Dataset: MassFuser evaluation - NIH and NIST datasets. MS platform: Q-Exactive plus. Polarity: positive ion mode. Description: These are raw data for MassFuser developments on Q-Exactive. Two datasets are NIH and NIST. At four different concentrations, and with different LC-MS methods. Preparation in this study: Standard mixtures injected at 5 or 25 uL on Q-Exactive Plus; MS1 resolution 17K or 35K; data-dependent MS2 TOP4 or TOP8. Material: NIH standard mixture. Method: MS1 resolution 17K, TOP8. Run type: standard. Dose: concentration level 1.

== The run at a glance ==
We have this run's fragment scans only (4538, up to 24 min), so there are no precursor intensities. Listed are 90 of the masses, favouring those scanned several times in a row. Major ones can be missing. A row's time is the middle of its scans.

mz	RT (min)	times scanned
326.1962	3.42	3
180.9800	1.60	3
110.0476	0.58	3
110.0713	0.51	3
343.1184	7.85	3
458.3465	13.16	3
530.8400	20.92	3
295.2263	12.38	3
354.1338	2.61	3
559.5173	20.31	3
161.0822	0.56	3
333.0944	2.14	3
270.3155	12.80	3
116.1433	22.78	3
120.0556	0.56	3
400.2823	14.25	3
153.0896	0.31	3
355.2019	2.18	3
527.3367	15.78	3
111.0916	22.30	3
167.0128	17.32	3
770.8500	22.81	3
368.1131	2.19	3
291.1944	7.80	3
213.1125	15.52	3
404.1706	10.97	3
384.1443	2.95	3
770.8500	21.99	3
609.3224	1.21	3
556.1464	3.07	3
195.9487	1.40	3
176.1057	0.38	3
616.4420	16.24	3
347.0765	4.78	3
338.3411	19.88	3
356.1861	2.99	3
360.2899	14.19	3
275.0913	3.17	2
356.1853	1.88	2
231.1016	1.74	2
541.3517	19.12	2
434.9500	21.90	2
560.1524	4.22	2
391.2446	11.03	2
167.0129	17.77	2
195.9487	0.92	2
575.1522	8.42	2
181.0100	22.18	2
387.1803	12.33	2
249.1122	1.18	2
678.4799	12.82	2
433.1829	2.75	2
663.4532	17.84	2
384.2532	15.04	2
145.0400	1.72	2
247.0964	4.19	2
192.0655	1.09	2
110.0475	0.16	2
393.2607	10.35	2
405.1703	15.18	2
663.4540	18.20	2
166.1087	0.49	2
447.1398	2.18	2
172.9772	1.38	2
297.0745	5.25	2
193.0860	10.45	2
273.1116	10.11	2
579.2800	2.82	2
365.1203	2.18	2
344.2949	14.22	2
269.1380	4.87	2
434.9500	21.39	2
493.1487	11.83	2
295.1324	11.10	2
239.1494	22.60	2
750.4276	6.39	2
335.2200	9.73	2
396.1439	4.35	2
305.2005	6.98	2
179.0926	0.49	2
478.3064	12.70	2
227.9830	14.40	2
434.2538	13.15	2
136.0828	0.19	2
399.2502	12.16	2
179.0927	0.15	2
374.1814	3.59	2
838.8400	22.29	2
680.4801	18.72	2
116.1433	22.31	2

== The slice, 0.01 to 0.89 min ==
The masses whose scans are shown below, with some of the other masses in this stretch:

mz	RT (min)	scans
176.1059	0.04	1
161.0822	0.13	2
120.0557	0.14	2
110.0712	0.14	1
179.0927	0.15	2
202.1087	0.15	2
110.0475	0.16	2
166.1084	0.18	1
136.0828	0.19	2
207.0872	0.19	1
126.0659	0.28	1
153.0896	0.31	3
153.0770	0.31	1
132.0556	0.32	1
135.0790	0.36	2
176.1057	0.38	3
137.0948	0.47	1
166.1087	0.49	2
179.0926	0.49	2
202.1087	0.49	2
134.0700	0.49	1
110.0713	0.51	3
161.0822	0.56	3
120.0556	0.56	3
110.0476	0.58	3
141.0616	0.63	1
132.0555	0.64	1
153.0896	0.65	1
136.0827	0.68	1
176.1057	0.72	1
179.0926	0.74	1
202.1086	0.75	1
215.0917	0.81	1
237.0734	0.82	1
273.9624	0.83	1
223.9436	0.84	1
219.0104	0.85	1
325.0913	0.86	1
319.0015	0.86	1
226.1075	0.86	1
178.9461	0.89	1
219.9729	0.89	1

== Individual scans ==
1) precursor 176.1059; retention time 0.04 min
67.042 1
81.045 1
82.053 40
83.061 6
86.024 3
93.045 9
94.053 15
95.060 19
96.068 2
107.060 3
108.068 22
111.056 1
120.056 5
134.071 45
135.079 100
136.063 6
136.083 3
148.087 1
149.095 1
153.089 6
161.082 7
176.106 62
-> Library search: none. No confident formula. Small ions: 161.082 C8H9N4+, 134.071 C7H8N3+.

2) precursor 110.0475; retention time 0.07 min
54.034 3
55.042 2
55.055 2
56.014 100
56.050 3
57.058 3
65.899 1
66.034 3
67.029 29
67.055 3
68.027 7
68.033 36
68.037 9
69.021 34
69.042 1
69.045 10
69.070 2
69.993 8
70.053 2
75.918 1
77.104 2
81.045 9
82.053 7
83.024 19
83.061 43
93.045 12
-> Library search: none. No confident formula. Small ions: 93.045 C5H5N2+, 83.024 C3H3N2O+, 81.045 C4H5N2+, 69.045 C3H5N2+, 67.029 C3H3N2+, 56.014 C2H2NO+.

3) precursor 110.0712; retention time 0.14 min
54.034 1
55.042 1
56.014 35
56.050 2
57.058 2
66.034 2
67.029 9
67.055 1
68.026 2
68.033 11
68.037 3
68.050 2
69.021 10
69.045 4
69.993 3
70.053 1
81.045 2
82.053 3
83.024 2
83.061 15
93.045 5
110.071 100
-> C5H8N3+; most likely C5H7N3 as [M+H]+. No structure assigned.

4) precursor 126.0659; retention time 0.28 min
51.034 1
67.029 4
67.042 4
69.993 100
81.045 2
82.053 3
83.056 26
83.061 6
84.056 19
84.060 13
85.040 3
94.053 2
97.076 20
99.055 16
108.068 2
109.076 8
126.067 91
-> Composition C5H8N3O+; not identified further.

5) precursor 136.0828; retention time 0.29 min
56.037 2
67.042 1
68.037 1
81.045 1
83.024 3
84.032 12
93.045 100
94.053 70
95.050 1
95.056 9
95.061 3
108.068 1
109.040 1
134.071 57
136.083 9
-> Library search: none. No confident formula.

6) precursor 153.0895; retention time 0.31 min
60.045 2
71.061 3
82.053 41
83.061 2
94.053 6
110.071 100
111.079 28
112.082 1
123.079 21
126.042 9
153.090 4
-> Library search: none. No confident formula. Losses from the precursor: CH2O to 123.079, C2H2O to 111.079. Small ions: 110.071 C5H8N3+.

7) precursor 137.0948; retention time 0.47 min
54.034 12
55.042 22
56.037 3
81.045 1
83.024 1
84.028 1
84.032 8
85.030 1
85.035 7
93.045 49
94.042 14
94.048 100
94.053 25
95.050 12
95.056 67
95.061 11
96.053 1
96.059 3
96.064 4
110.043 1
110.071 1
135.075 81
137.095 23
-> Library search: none. No confident formula. Small ions: 95.061 C5H7N2+, 93.045 C5H5N2+.

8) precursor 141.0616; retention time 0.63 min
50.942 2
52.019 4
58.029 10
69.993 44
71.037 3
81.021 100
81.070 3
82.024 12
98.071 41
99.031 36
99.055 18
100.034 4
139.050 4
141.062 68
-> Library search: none. No confident formula.

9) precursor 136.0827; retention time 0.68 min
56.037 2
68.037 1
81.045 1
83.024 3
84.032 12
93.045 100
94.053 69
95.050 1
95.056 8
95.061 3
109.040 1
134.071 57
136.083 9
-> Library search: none. No confident formula.

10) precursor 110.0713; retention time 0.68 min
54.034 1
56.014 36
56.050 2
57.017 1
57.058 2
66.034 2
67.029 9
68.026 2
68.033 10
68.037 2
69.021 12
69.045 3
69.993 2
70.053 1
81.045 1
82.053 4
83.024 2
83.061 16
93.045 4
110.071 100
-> C5H8N3+; most likely C5H7N3 as [M+H]+. No structure assigned.

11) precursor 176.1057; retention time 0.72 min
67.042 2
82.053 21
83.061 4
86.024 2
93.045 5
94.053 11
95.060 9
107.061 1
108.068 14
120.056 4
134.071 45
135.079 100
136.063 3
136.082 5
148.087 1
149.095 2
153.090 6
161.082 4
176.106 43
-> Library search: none. No confident formula. Small ions: 134.071 C7H8N3+.

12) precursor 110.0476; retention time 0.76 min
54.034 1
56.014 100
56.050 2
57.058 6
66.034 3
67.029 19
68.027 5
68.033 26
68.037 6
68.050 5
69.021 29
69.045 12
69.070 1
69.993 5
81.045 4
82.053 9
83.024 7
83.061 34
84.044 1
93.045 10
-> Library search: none. No confident formula. Small ions: 93.045 C5H5N2+, 83.024 C3H3N2O+, 69.045 C3H5N2+, 67.029 C3H3N2+, 56.014 C2H2NO+.

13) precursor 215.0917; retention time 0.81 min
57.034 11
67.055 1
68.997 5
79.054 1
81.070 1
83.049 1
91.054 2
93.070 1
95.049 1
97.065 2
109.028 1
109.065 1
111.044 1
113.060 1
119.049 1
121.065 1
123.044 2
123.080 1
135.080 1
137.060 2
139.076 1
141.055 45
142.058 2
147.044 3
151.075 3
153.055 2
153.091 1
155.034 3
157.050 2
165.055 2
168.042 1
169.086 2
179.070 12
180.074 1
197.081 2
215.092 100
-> Neutral formula C10H14O5 ([M+H]+); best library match annularin C, SMILES c1(=O)cc(OC)c(CO)c(C(O)CC)o1. Compound class: Organoheterocyclic compounds / Pyrans.
Peak formulas, by exact mass:
- 215.092 = C10H15O5+ (precursor)
- 197.081 = C10H13O4+ (H2O lost)
- 179.070 = C10H11O3+ (2 H2O lost)
- 169.086 = C9H13O3+ (CH2O2 lost)
- 165.055 = C9H9O3+
- 157.050 = C7H9O4+ (C3H6O lost)
- 155.034 = C7H7O4+ (C3H8O lost)
- 153.091 = C9H13O2+ (CH2O3 lost)
- 153.055 = C8H9O3+ (C2H6O2 lost)
- 151.075 = C9H11O2+ (CH2O2 + H2O lost)
- 147.044 = C9H7O2+
- 141.055 = C7H9O3+ (C3H6O2 lost)
- 139.076 = C8H11O2+ (C2H4O3 lost)
- 137.060 = C8H9O2+ (C2H6O3 lost)
- 135.080 = C9H11O+ (CH4O4 lost)
- 123.080 = C8H11O+ (C2H4O4 lost)
- 123.044 = C7H7O2+ (C3H8O3 lost)
- 121.065 = C8H9O+ (C2H6O4 lost)
- 119.049 = C8H7O+
- 113.060 = C6H9O2+
- 111.044 = C6H7O2+
- 109.065 = C7H9O+
- 109.028 = C6H5O2+
- 97.065 = C6H9O+
- 95.049 = C6H7O+
- 93.070 = C7H9+
- 91.054 = C7H7+
- 83.049 = C5H7O+
- 81.070 = C6H9+
- 79.054 = C6H7+
- 68.997 = C3HO2+
- 67.055 = C5H7+
- 57.034 = C3H5O+

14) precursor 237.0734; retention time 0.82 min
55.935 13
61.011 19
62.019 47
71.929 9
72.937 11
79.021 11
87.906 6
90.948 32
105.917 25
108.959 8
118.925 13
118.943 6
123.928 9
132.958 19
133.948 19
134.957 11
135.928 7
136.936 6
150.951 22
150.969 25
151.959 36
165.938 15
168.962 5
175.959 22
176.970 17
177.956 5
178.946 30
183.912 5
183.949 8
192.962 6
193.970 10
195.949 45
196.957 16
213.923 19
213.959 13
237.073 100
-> Appears at about the same time as scan 13, and the two masses fit one molecule, C10H14O5, as [M+H]+ there and [M+Na]+ here. That would make the ion C10H14NaO5+.

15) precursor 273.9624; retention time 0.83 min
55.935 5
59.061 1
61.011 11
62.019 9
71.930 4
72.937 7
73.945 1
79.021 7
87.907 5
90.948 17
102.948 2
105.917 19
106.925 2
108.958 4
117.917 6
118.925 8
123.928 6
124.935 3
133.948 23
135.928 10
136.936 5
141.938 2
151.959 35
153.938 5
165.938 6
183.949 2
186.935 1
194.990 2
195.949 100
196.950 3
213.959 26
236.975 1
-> Reads as inorganic or metal-containing ion.

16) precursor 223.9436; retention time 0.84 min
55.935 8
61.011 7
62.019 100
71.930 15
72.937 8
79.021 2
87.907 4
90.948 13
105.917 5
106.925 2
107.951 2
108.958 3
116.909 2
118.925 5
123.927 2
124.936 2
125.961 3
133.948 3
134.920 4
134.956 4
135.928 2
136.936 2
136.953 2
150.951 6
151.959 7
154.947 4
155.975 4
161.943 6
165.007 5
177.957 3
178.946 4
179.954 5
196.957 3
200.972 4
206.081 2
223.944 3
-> Reads as inorganic or metal-containing ion.

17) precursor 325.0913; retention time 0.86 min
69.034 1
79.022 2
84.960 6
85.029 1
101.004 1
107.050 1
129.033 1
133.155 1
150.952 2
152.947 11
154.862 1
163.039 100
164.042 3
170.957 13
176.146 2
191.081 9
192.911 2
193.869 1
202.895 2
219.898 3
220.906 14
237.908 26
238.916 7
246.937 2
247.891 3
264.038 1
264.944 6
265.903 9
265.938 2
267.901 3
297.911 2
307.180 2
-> Best ion formula, uncertain: C15H17O8+.
Peak formulas, by exact mass:
- 163.039 = C9H7O3+

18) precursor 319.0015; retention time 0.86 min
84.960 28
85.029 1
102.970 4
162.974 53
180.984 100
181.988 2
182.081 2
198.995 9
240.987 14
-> Reads as inorganic or metal-containing ion.

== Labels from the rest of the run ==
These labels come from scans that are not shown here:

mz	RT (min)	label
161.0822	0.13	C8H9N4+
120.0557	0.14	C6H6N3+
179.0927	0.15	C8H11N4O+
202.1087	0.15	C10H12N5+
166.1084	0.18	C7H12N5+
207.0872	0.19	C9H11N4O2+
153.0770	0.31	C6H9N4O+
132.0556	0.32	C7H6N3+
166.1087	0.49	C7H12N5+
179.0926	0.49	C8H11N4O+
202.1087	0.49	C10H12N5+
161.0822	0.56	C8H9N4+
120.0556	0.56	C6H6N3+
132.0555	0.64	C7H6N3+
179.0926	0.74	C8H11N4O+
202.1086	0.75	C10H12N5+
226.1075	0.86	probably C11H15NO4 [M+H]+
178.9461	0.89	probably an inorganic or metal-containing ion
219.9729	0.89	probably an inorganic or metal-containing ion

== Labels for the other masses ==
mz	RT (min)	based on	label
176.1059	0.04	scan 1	unknown
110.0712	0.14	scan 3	probably C5H7N3 [M+H]+
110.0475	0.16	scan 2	unknown
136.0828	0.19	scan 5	unknown
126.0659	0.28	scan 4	probably C5H8N3O+
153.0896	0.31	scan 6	unknown
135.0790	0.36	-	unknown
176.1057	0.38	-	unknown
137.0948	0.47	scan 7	unknown
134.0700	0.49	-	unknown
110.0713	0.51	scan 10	probably C5H7N3 [M+H]+
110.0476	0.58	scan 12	unknown
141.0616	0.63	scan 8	unknown
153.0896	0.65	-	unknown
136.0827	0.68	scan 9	unknown
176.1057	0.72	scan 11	unknown
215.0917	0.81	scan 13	putatively annularin C, C10H14O5 [M+H]+
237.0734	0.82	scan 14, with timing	probably [M+Na]+ of the molecule that gives 215.0917 (putatively annularin C)
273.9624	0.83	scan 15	probably an inorganic or metal-containing ion
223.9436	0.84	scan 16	probably an inorganic or metal-containing ion
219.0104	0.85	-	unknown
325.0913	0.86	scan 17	tentatively C15H17O8+
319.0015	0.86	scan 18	probably an inorganic or metal-containing ion

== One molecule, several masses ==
- At 0.81 min, 2 masses probably come from one molecule, putatively annularin C (C10H14O5): 215.0917 [M+H]+ and 237.0734 [M+Na]+.